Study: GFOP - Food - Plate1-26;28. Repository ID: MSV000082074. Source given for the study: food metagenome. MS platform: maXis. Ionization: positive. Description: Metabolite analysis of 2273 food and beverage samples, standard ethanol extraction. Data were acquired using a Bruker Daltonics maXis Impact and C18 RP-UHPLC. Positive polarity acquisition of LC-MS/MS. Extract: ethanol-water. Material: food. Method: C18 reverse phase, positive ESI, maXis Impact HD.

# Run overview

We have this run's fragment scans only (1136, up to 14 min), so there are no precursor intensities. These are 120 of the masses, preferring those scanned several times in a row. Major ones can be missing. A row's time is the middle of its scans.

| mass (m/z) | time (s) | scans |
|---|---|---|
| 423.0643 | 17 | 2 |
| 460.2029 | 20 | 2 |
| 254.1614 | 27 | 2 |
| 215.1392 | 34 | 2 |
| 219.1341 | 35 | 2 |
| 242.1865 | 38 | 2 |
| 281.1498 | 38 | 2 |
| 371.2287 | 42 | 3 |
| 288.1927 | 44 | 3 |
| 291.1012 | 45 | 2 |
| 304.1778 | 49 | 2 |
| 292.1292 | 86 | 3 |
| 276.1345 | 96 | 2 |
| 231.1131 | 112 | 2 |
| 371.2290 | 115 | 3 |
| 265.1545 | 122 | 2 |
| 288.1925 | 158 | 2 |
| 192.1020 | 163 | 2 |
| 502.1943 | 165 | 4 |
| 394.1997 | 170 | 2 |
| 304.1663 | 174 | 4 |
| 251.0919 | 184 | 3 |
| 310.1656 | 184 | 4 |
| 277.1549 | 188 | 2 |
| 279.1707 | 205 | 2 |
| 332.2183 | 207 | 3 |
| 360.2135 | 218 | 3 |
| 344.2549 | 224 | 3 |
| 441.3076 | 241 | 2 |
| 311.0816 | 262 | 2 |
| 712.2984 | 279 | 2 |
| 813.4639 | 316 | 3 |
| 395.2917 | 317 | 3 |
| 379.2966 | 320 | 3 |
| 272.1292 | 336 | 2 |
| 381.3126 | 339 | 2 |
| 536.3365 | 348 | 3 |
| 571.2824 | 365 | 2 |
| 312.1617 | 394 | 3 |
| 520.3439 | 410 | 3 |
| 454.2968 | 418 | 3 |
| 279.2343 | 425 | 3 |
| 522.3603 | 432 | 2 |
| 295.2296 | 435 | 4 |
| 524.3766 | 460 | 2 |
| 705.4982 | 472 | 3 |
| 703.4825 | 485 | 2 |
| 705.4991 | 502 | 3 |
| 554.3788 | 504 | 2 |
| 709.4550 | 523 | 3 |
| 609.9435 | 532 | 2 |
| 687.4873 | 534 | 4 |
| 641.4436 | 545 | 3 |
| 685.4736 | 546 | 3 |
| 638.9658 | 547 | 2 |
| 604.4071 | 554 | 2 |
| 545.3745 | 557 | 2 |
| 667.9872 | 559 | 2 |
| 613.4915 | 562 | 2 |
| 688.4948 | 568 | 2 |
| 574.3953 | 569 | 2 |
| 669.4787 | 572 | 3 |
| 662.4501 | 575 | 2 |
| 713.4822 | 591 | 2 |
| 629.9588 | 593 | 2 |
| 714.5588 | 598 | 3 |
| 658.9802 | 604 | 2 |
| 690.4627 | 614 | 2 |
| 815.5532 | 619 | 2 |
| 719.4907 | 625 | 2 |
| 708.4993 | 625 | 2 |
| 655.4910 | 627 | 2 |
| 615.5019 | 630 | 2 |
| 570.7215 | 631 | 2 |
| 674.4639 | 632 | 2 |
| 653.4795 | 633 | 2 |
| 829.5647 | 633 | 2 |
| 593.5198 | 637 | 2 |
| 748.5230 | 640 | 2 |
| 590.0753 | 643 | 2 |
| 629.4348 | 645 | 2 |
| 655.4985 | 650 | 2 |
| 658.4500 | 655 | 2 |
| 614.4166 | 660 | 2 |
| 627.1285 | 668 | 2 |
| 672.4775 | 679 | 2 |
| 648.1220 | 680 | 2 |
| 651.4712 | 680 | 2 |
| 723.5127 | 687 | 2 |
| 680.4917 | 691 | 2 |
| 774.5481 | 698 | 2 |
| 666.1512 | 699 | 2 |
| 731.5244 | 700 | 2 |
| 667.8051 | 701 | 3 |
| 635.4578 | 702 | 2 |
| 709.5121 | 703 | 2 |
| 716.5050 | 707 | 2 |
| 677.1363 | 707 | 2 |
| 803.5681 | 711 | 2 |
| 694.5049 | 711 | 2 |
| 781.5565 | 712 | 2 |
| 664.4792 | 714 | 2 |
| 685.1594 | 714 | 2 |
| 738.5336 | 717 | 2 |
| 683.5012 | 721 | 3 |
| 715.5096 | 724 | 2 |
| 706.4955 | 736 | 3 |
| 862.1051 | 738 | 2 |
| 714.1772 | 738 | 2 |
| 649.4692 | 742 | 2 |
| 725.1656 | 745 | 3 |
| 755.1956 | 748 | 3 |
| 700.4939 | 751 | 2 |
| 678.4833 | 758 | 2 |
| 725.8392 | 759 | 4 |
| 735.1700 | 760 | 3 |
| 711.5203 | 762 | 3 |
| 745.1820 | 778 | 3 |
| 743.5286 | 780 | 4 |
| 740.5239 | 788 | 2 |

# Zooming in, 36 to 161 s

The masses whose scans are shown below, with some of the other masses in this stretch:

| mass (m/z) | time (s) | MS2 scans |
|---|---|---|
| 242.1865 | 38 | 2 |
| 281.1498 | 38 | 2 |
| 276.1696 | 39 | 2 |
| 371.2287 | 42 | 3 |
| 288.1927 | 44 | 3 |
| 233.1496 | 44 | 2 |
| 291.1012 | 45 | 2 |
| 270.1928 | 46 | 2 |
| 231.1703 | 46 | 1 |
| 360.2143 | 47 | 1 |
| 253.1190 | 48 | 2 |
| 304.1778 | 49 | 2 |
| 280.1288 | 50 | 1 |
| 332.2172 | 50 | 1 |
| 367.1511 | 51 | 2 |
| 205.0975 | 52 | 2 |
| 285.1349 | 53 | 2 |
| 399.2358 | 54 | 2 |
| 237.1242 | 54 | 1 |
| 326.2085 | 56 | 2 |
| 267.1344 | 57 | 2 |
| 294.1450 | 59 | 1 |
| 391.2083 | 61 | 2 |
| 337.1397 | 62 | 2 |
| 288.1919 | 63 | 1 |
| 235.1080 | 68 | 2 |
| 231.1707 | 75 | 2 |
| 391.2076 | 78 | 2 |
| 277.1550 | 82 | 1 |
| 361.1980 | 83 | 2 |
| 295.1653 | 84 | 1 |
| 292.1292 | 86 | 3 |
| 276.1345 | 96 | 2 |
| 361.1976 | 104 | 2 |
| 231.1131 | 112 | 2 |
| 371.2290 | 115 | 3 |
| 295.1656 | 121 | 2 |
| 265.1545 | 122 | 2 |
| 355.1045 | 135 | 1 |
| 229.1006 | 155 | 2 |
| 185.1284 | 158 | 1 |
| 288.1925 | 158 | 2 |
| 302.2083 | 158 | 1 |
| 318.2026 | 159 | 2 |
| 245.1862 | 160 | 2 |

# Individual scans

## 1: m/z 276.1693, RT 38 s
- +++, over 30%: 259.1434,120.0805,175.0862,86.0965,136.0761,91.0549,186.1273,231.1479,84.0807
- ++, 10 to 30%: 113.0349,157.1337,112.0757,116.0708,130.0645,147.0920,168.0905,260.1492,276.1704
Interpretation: Composition C15H22N3O2+; not identified further. Estimated probability 1.00.
Peaks:
84.0807 C5H10N+
86.0965 C5H12N+
91.0549 C7H7+
112.0757 C6H10NO+
113.0349 C4H5N2O2+
116.0708 C5H10NO2+
120.0805 C8H10N+
130.0645 C9H8N+
136.0761 C8H10NO+
147.0920 C9H11N2+
157.1337 C8H17N2O+
168.0905 C8H12N2O2+•
175.0862 C10H11N2O+
186.1273 C13H16N+ loss of C2H6N2O2
231.1479 C14H19N2O+ loss of CH3NO
259.1434 C15H19N2O2+ loss of NH3
276.1704 C15H22N3O2+ (precursor)
Chance of each structure for C15H21N3O2 [M+H]+:
0.41 3-(4-aminobutyl)-6-benzylpiperazine-2,5-dione, NCCCCC1NC(=O)C(Cc2ccccc2)NC1=O
0.59 other

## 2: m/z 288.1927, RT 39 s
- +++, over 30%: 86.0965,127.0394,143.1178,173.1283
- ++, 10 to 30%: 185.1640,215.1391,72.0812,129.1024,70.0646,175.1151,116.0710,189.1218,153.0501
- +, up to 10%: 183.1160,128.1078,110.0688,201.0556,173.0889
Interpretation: Ion C13H26N3O4+, likely [M+H]+ of C13H25N3O4; structure open. Estimated probability 0.98.
Peaks:
70.0646 C4H8N+
72.0812 C4H10N+
86.0965 C5H12N+
116.0710 C5H10NO2+
127.0394 C6H7O3+
128.1078 C7H14NO+
129.1024 C6H13N2O+
143.1178 C7H15N2O+
173.1283 C8H17N2O2+
185.1640 C10H21N2O+
215.1391 C10H19N2O3+ loss of C3H7NO
Chance of each structure for C13H25N3O4 [M+H]+:
0.08 Gly-Ile-Val, CCC(C)C(NC(=O)CN)C(=O)NC(C(=O)O)C(C)C
0.04 Leu-Gly-Val, CC(C)CC(N)C(=O)NCC(=O)NC(C(=O)O)C(C)C
0.03 Ile-Gly-Val, CCC(C)C(N)C(=O)NCC(=O)NC(C(=O)O)C(C)C
0.85 other

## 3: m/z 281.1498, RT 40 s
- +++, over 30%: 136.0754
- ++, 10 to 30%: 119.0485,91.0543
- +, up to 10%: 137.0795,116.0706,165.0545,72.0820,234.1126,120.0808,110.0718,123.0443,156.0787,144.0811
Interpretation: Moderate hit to Tyrosyl-Valine, CC(C)C(NC(=O)C(N)Cc1ccc(O)cc1)C(=O)O; C14H20N2O4 as [M+H]+. The formula is firmer than the structure.
Peaks:
72.0820 C4H10N+
91.0543 C7H7+
116.0706 C5H10NO2+
119.0485 C8H7O+
136.0754 C8H10NO+
165.0545 C9H9O3+

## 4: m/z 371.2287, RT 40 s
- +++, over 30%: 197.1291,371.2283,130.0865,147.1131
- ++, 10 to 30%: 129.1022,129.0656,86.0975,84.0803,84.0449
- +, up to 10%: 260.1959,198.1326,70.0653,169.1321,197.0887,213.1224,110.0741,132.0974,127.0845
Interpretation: Composition C17H31N4O5+; not identified further. Estimated probability 1.00.
Peaks:
70.0653 C4H8N+
84.0449 C4H6NO+
84.0803 C5H10N+
86.0975 C5H12N+
129.0656 C5H9N2O2+
129.1022 C6H13N2O+
130.0865 C6H12NO2+
147.1131 C6H15N2O2+
197.0887 C4H13N4O5+
197.1291 C10H17N2O2+
213.1224 C10H17N2O3+
260.1959 C12H26N3O3+
371.2283 C17H31N4O5+ (precursor)
Chance of each structure:
0.21 Pyroglutamylisoleucyllysine, CCC(C)C(NC(=O)C1CCC(=O)N1)C(=O)NC(CCCCN)C(=O)O as [M+H]+
0.07 PyroGlu-Leu-Lys, CC(C)CC(NC(=O)C1CCC(=O)N1)C(=O)NC(CCCCN)C(=O)O as [M+H]+
0.04 glutamylisoleucyllysine, CCC(C)C(NC(=O)C(N)CCC(=O)O)C(=O)NC(CCCCN)C(=O)O as [M+H-H2O]+
0.04 glutamylleucyllysine, CC(C)CC(NC(=O)C(N)CCC(=O)O)C(=O)NC(CCCCN)C(=O)O as [M+H-H2O]+
0.64 other

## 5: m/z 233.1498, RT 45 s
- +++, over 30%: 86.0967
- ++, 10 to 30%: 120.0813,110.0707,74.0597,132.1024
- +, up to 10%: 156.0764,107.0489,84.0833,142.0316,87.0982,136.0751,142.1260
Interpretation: Ion C10H21N2O4+, likely [M+H]+ of C10H20N2O4; structure open. Estimated probability 0.95.
Peaks:
74.0597 C3H8NO+
86.0967 C5H12N+
107.0489 C7H7O+
120.0813 C8H10N+
132.1024 C6H14NO2+
136.0751 C8H10NO+
Chance of each structure for C10H20N2O4 [M+H]+:
0.18 Thr-Ile, CCC(C)C(NC(=O)C(N)C(C)O)C(=O)O
0.06 Threonylleucine, CC(C)CC(NC(=O)C(N)C(C)O)C(=O)O
0.76 other

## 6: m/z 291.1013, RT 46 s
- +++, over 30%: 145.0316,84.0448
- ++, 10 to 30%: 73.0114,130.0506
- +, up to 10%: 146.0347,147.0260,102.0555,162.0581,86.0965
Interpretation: Formula C11H18N2O5S, ion [M+H]+. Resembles Glutamyl-S-allylcysteine (C=CCSCC(NC(=O)CCC(N)C(=O)O)C(=O)O) but not peak for peak; possibly an isomer.
Peaks:
73.0114 C3H5S+
84.0448 C4H6NO+
130.0506 C5H8NO3+
145.0316 C6H9O2S+
162.0581 C6H12NO2S+

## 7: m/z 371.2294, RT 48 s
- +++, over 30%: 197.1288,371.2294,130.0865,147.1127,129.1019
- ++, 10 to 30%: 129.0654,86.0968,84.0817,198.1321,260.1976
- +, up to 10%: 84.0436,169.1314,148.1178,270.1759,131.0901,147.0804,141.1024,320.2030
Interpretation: Composition C17H31N4O5+; not identified further. Estimated probability 1.00.
Peaks:
84.0817 C5H10N+
86.0968 C5H12N+
129.0654 C5H9N2O2+
129.1019 C6H13N2O+
130.0865 C6H12NO2+
141.1024 C7H13N2O+
147.0804 C10H11O+
147.1127 C6H15N2O2+
197.1288 C10H17N2O2+
260.1976 C12H26N3O3+
371.2294 C17H31N4O5+ (precursor)
Chance of each structure:
0.21 Pyroglutamylisoleucyllysine, CCC(C)C(NC(=O)C1CCC(=O)N1)C(=O)NC(CCCCN)C(=O)O as [M+H]+
0.07 PyroGlu-Leu-Lys, CC(C)CC(NC(=O)C1CCC(=O)N1)C(=O)NC(CCCCN)C(=O)O as [M+H]+
0.04 glutamylisoleucyllysine, CCC(C)C(NC(=O)C(N)CCC(=O)O)C(=O)NC(CCCCN)C(=O)O as [M+H-H2O]+
0.04 glutamylleucyllysine, CC(C)CC(NC(=O)C(N)CCC(=O)O)C(=O)NC(CCCCN)C(=O)O as [M+H-H2O]+
0.64 other

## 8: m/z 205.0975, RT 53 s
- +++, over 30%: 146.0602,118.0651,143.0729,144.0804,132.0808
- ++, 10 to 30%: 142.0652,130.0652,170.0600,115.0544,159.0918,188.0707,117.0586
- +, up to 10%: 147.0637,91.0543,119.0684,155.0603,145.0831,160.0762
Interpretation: [M+H]+, C11H12N2O2, C(N)(Cc1c[nH]c2ccccc12)C(=O)O, Tryptophan [level 2].
Peaks:
91.0543 C7H7+
115.0544 C9H7+ loss of C2H6N2O2
117.0586 C8H7N+•
118.0651 C8H8N+ (piece *c1c[nH]c2ccccc12)
130.0652 C9H8N+ indolylmethyl (quinolinium)
132.0808 C9H10N+ (piece *Cc1c[nH]c2ccccc12)
142.0652 C10H8N+ loss of CH5NO2
143.0729 C10H9N+•
144.0804 C10H10N+ loss of CH3NO2
146.0602 C9H8NO+ loss of C2H5NO
159.0918 C10H11N2+ tryptophan immonium
170.0600 C11H8NO+ loss of H2O + NH3
188.0707 C11H10NO2+ loss of NH3

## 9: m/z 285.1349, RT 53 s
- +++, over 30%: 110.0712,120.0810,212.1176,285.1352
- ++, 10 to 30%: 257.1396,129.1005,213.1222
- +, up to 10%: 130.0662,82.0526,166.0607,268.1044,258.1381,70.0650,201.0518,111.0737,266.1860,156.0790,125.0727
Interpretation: Composition C15H17N4O2+; not identified further. Estimated probability 1.00.
Peaks:
70.0650 C4H8N+
110.0712 C5H8N3+
120.0810 C8H10N+
130.0662 C9H8N+
166.0607 C7H8N3O2+
212.1176 C13H14N3+ loss of C2H3NO2
257.1396 C14H17N4O+ loss of CO
285.1352 C15H17N4O2+ (precursor)
Chance of each structure:
0.49 CYCLO(-HIS-PHE), O=C1NC(Cc2cnc[nH]2)C(=O)NC1Cc1ccccc1 as [M+H]+
0.14 Phe-his, NC(Cc1ccccc1)C(=O)NC(Cc1cnc[nH]1)C(=O)O as [M+H-H2O]+
0.37 other

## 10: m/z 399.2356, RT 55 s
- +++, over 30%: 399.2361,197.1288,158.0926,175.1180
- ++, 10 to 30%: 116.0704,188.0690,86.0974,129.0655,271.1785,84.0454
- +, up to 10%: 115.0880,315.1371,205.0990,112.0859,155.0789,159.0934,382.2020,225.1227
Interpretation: Ion C17H31N6O5+, likely [M+H]+ of C17H30N6O5; structure open. Estimated probability 0.95.
Peaks:
84.0454 C4H6NO+
86.0974 C5H12N+
115.0880 C5H11N2O+
116.0704 C5H10NO2+
129.0655 C5H9N2O2+
158.0926 C6H12N3O2+
197.1288 C10H17N2O2+
205.0990 C11H13N2O2+
399.2361 C17H31N6O5+ (precursor)
Chance of each structure for C17H30N6O5 [M+H]+:
0.45 CC(C)CC(NC(=O)C1CCC(=O)N1)C(=O)NC(CCCN=C(N)N)C(=O)O
0.12 Pyroglutamylisoleucylarginine, CCC(C)C(NC(=O)C1CCC(=O)N1)C(=O)NC(CCCN=C(N)N)C(=O)O
0.43 other

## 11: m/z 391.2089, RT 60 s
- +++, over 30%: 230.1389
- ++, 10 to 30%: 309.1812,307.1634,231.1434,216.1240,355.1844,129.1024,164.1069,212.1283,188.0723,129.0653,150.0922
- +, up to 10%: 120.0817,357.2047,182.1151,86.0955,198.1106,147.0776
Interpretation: Ion C17H31N2O8+, likely [M+H]+ of C17H30N2O8; structure open. Estimated probability 0.92.
Peaks:
86.0955 C5H12N+
120.0817 C8H10N+
129.0653 C5H9N2O2+
129.1024 C6H13N2O+
147.0776 C5H11N2O3+
150.0922 C9H12NO+
164.1069 C10H14NO+
188.0723 C11H10NO2+
212.1283 C11H18NO3+
216.1240 C10H18NO4+
230.1389 C11H20NO4+
309.1812 C16H25N2O4+
355.1844 C17H27N2O6+ loss of 2 H2O
Chance of each structure for C17H30N2O8 [M+H]+:
0.12 CC(C)CC(NCC(=O)C(O)C(O)C(O)CO)C(=O)N1CCCC1C(=O)O (in silico)
0.04 CCC(C)C(NCC(=O)C(O)C(O)C(O)CO)C(=O)N1CCCC1C(=O)O (in silico)
0.84 other

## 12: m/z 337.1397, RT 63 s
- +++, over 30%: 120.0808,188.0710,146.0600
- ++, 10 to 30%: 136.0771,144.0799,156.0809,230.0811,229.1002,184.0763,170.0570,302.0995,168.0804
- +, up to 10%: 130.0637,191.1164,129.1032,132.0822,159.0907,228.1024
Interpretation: Composition C16H21N2O6+; not identified further. Estimated probability 0.95.
Peaks:
120.0808 C8H10N+
129.1032 C6H13N2O+
132.0822 C9H10N+
136.0771 C8H10NO+
144.0799 C10H10N+
146.0600 C9H8NO+
156.0809 C11H10N+
168.0804 C12H10N+
170.0570 C8H10O4+•
184.0763 C12H10NO+
188.0710 C11H10NO2+
228.1024 C14H14NO2+
230.0811 C13H12NO3+

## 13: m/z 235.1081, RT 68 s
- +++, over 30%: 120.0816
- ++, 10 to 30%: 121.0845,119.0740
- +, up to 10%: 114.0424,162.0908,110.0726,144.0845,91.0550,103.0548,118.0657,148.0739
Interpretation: Ion C12H15N2O3+, likely [M+H]+ of C12H14N2O3; structure open. Estimated probability 0.97. Class: Carboxylic acids and derivatives.
Peaks:
91.0550 C7H7+
103.0548 C8H7+
118.0657 C8H8N+
119.0740 C8H9N+•
120.0816 C8H10N+
162.0908 C10H12NO+ loss of C2H3NO2
Chance of each structure for C12H14N2O3 [M+H]+:
0.43 CYCLO(-PHE-SER), O=C1NC(Cc2ccccc2)C(=O)NC1CO
0.06 6-benzyl-3-hydroxy-3-methylpiperazine-2,5-dione, CC1(O)NC(=O)C(Cc2ccccc2)NC1=O
0.03 NC(CO)C1=NC(Cc2ccccc2)C(=O)O1 (in silico)
0.48 other

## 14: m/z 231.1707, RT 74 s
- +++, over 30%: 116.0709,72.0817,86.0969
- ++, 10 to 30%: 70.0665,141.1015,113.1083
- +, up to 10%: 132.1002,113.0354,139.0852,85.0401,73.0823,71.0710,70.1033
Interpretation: Ion C11H23N2O3+, likely [M+H]+ of C11H22N2O3; structure open. Estimated probability 0.97.
Peaks:
70.0665 C4H8N+
72.0817 C4H10N+
85.0401 C3H5N2O+
86.0969 C5H12N+
113.0354 C4H5N2O2+
113.1083 C6H13N2+
116.0709 C5H10NO2+
141.1015 C7H13N2O+ loss of C4H10O2

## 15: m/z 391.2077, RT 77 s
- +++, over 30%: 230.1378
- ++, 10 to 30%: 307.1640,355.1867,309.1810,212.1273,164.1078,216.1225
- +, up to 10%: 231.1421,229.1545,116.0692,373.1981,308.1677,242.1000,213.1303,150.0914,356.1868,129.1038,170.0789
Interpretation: Ion C17H31N2O8+, likely [M+H]+ of C17H30N2O8; structure open. Estimated probability 0.92. Class: Carboxylic acids and derivatives.
Peaks:
129.1038 C6H13N2O+
150.0914 C9H12NO+
164.1078 C10H14NO+
212.1273 C11H18NO3+
216.1225 C10H18NO4+
229.1545 C11H21N2O3+
230.1378 C11H20NO4+
309.1810 C16H25N2O4+
355.1867 C17H27N2O6+ loss of 2 H2O
373.1981 C17H29N2O7+ loss of H2O
Chance of each structure for C17H30N2O8 [M+H]+:
0.17 CC(C)CC(NCC(=O)C(O)C(O)C(O)CO)C(=O)N1CCCC1C(=O)O (in silico)
0.03 CCC(C)C(NCC(=O)C(O)C(O)C(O)CO)C(=O)N1CCCC1C(=O)O (in silico)
0.80 other

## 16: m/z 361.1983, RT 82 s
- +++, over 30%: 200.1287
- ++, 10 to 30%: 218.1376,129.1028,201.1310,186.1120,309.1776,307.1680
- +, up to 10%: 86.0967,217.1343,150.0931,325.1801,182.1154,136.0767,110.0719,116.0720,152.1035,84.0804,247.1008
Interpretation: Composition C16H29N2O7+; not identified further. Estimated probability 0.93.
Peaks:
84.0804 C5H10N+
86.0967 C5H12N+
116.0720 C5H10NO2+
129.1028 C6H13N2O+
136.0767 C8H10NO+
186.1120 C9H16NO3+
200.1287 C10H18NO3+
217.1343 C13H17N2O+
218.1376 C10H20NO4+
307.1680 C16H23N2O4+ loss of 3 H2O

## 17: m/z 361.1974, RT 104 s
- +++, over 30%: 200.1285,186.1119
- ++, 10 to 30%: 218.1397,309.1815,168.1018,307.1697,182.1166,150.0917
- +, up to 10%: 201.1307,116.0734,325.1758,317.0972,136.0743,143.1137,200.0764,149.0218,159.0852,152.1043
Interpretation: Composition C16H29N2O7+; not identified further. Estimated probability 0.93.
Peaks:
150.0917 C9H12NO+
168.1018 C9H14NO2+
182.1166 C10H16NO2+
186.1119 C9H16NO3+
200.0764 C5H14NO7+
200.1285 C10H18NO3+
218.1397 C10H20NO4+
325.1758 C16H25N2O5+ loss of 2 H2O

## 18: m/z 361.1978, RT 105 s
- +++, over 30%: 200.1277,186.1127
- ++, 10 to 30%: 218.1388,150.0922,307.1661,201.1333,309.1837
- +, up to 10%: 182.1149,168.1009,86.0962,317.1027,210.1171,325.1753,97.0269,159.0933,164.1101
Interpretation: Composition C16H29N2O7+; not identified further. Estimated probability 0.93.
Peaks:
86.0962 C5H12N+
150.0922 C9H12NO+
159.0933 C10H11N2+
186.1127 C9H16NO3+
200.1277 C10H18NO3+
218.1388 C10H20NO4+
307.1661 C16H23N2O4+ loss of 3 H2O
325.1753 C16H25N2O5+ loss of 2 H2O

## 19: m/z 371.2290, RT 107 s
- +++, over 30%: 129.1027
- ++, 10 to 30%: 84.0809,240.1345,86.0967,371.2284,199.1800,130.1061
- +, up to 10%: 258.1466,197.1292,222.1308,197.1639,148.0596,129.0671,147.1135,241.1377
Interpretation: Composition C17H31N4O5+; not identified further. Estimated probability 1.00.
Peaks:
84.0809 C5H10N+
86.0967 C5H12N+
129.0671 C5H9N2O2+
129.1027 C6H13N2O+
147.1135 C6H15N2O2+
197.1292 C10H17N2O2+
197.1639 C11H21N2O+
199.1800 C11H23N2O+
240.1345 C11H18N3O3+
258.1466 C11H20N3O4+
371.2284 C17H31N4O5+ (precursor)
Chance of each structure:
0.06 Glu-Lys-Leu, CC(C)CC(NC(=O)C(CCCCN)NC(=O)C(N)CCC(=O)O)C(=O)O as [M+H-H2O]+
0.04 CC(C)CC(NC(=O)C(CCCCN)NC(=O)C1CCC(=O)N1)C(=O)O as [M+H]+ (in silico)
0.04 Glu-Lys-Ile, CCC(C)C(NC(=O)C(CCCCN)NC(=O)C(N)CCC(=O)O)C(=O)O as [M+H-H2O]+
0.86 other

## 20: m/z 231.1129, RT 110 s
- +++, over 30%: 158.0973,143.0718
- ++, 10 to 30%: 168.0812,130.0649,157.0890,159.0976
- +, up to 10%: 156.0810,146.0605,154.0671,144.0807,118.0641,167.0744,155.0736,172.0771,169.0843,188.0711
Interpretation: C13H14N2O2, seen as [M+H]+. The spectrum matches Tetrahydroharman-3-carboxylic acid, CC1NC(C(=O)O)Cc2c1[nH]c1ccccc21 (MSI level 2).
Peaks:
118.0641 C8H8N+
130.0649 C9H8N+ indolylmethyl (quinolinium)
144.0807 C10H10N+ loss of C3H5NO2
146.0605 C9H8NO+ loss of C4H7NO
156.0810 C11H10N+ loss of C2H5NO2
157.0890 C11H11N+•
158.0973 C11H12N+ loss of C2H3NO2
168.0812 C12H10N+ loss of CH5NO2
188.0711 C11H10NO2+ loss of C2H5N

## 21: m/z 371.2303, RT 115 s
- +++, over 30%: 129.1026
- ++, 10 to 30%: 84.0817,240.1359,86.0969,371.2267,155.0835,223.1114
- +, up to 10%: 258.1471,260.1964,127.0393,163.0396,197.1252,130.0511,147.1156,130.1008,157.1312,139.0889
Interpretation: Composition C17H31N4O5+; not identified further. Estimated probability 1.00.
Peaks:
84.0817 C5H10N+
86.0969 C5H12N+
127.0393 C6H7O3+
129.1026 C6H13N2O+
130.0511 C5H8NO3+
163.0396 C9H7O3+
197.1252 C5H17N4O4+
240.1359 C11H18N3O3+
260.1964 C12H26N3O3+
371.2267 C17H31N4O5+ (precursor)
Chance of each structure:
0.06 Glu-Lys-Leu, CC(C)CC(NC(=O)C(CCCCN)NC(=O)C(N)CCC(=O)O)C(=O)O as [M+H-H2O]+
0.04 CC(C)CC(NC(=O)C(CCCCN)NC(=O)C1CCC(=O)N1)C(=O)O as [M+H]+ (in silico)
0.04 Glu-Lys-Ile, CCC(C)C(NC(=O)C(CCCCN)NC(=O)C(N)CCC(=O)O)C(=O)O as [M+H-H2O]+
0.86 other

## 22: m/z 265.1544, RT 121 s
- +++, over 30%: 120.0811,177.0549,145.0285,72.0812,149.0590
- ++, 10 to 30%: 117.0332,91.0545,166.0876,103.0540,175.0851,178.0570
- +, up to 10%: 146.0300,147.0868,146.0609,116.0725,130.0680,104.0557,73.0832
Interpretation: Feruloylputrescine, COc1cc(C=CC(=O)NCCCCN)ccc1O; C14H20N2O3, [M+H]+. No standard was run. Estimated probability 0.94.
Peaks:
72.0812 C4H10N+ (piece *CCCCN)
91.0545 C7H7+ benzyl/tropylium
103.0540 C8H7+
117.0332 C8H5O+
120.0811 C8H10N+
145.0285 C9H5O2+
146.0609 C9H8NO+
149.0590 C9H9O2+ (piece *C=Cc1ccc(O)c(OC)c1)
166.0876 C9H12NO2+ loss of C5H9NO
177.0549 C10H9O3+ feruloyl acylium
Chance of each structure for C14H20N2O3 [M+H]+:
0.94 Feruloylputrescine, COc1cc(C=CC(=O)NCCCCN)ccc1O
0.06 other

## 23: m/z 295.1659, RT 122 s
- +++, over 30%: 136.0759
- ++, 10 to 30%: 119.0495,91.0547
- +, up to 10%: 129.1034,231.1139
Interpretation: [M+H]+ of C15H22N2O4: H-Tyr-Leu-OH, CC(C)CC(NC(=O)C(N)Cc1ccc(O)cc1)C(=O)O, or an isomer much like it. Estimated probability 0.95.
Peaks:
91.0547 C7H7+
119.0495 C8H7O+
129.1034 C6H13N2O+
136.0759 C8H10NO+
Chance of each structure for C15H22N2O4 [M+H]+:
0.40 H-Tyr-Leu-OH, CC(C)CC(NC(=O)C(N)Cc1ccc(O)cc1)C(=O)O
0.09 H-Tyr-Ile-OH, CCC(C)C(NC(=O)C(N)Cc1ccc(O)cc1)C(=O)O
0.51 other

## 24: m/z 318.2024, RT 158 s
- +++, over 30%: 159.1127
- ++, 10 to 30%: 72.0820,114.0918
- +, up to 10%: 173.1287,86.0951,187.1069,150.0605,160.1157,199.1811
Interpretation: Ion C14H28N3O5+, likely [M+H]+ of C14H27N3O5; structure open. Estimated probability 0.97.
Peaks:
72.0820 C4H10N+
114.0918 C6H12NO+
159.1127 C7H15N2O2+
173.1287 C8H17N2O2+
187.1069 C8H15N2O3+
199.1811 C11H23N2O+
Chance of each structure for C14H27N3O5 [M+H]+:
0.15 Ser-Val-Leu, CC(C)CC(NC(=O)C(NC(=O)C(N)CO)C(C)C)C(=O)O
0.12 Ser-Val-Ile, CCC(C)C(NC(=O)C(NC(=O)C(N)CO)C(C)C)C(=O)O
0.73 other

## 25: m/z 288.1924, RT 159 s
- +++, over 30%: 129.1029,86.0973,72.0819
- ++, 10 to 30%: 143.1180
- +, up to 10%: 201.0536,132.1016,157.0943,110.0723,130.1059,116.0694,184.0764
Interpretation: Ion C13H26N3O4+, likely [M+H]+ of C13H25N3O4; structure open. Estimated probability 0.98.
Peaks:
72.0819 C4H10N+
86.0973 C5H12N+
110.0723 C5H8N3+
129.1029 C6H13N2O+
132.1016 C6H14NO2+
143.1180 C7H15N2O+
Chance of each structure for C13H25N3O4 [M+H]+:
0.27 Gly-Val-Leu, CC(C)CC(NC(=O)C(NC(=O)CN)C(C)C)C(=O)O
0.07 Gly-Val-Ile, CCC(C)C(NC(=O)C(NC(=O)CN)C(C)C)C(=O)O
0.66 other

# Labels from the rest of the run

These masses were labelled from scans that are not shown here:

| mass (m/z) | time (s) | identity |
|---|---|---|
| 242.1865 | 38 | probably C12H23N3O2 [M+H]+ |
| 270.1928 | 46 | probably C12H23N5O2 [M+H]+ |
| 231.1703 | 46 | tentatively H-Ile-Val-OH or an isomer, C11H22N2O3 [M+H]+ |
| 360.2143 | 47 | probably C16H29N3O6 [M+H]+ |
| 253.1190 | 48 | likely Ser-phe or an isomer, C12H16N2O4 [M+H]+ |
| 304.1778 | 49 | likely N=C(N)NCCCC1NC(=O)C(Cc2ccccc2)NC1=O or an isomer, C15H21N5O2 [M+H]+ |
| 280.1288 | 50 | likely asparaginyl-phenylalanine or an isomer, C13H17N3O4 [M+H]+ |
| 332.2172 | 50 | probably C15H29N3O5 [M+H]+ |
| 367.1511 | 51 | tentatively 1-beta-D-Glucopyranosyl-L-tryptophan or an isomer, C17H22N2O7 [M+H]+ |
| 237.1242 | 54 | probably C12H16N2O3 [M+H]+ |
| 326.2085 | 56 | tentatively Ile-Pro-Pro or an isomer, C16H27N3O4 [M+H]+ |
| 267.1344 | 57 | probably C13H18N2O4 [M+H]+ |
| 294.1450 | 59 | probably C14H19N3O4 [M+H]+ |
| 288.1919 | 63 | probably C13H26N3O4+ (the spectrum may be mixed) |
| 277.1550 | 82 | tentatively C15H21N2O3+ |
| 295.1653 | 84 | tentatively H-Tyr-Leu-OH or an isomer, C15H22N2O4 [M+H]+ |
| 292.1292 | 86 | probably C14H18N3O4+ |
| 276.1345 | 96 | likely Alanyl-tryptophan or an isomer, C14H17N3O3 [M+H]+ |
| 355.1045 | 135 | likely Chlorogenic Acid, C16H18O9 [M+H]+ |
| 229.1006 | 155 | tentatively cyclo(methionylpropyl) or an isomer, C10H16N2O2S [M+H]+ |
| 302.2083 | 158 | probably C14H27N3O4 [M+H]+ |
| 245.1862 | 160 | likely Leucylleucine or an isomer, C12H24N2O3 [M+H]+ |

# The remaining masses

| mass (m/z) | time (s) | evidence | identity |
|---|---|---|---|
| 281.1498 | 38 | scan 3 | tentatively Tyrosyl-Valine or an isomer, C14H20N2O4 [M+H]+ |
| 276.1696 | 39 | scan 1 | C15H22N3O2+ |
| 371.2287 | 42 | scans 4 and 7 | C17H31N4O5+ |
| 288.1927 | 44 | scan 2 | probably C13H25N3O4 [M+H]+ |
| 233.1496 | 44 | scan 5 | probably C10H20N2O4 [M+H]+ |
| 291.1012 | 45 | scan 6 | tentatively Glutamyl-S-allylcysteine or an isomer, C11H18N2O5S [M+H]+ |
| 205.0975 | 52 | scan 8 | putatively Tryptophan, C11H12N2O2 [M+H]+ |
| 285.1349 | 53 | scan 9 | C15H17N4O2+ |
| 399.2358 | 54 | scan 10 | probably C17H30N6O5 [M+H]+ |
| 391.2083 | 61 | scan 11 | probably C17H30N2O8 [M+H]+ |
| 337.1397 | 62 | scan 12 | C16H21N2O6+ |
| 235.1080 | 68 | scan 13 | probably C12H14N2O3 [M+H]+ |
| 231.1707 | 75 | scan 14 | probably C11H22N2O3 [M+H]+ |
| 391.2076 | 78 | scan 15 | probably C17H30N2O8 [M+H]+ |
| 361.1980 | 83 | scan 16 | C16H29N2O7+ |
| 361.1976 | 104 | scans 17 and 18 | C16H29N2O7+ |
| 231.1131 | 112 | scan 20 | putatively Tetrahydroharman-3-carboxylic acid, C13H14N2O2 [M+H]+ |
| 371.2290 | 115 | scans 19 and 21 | C17H31N4O5+ |
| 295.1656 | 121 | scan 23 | H-Tyr-Leu-OH or an isomer, C15H22N2O4 [M+H]+ |
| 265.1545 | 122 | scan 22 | Feruloylputrescine, C14H20N2O3 [M+H]+ |
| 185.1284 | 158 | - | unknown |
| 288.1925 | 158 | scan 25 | probably C13H25N3O4 [M+H]+ |
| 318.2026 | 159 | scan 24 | probably C14H27N3O5 [M+H]+ |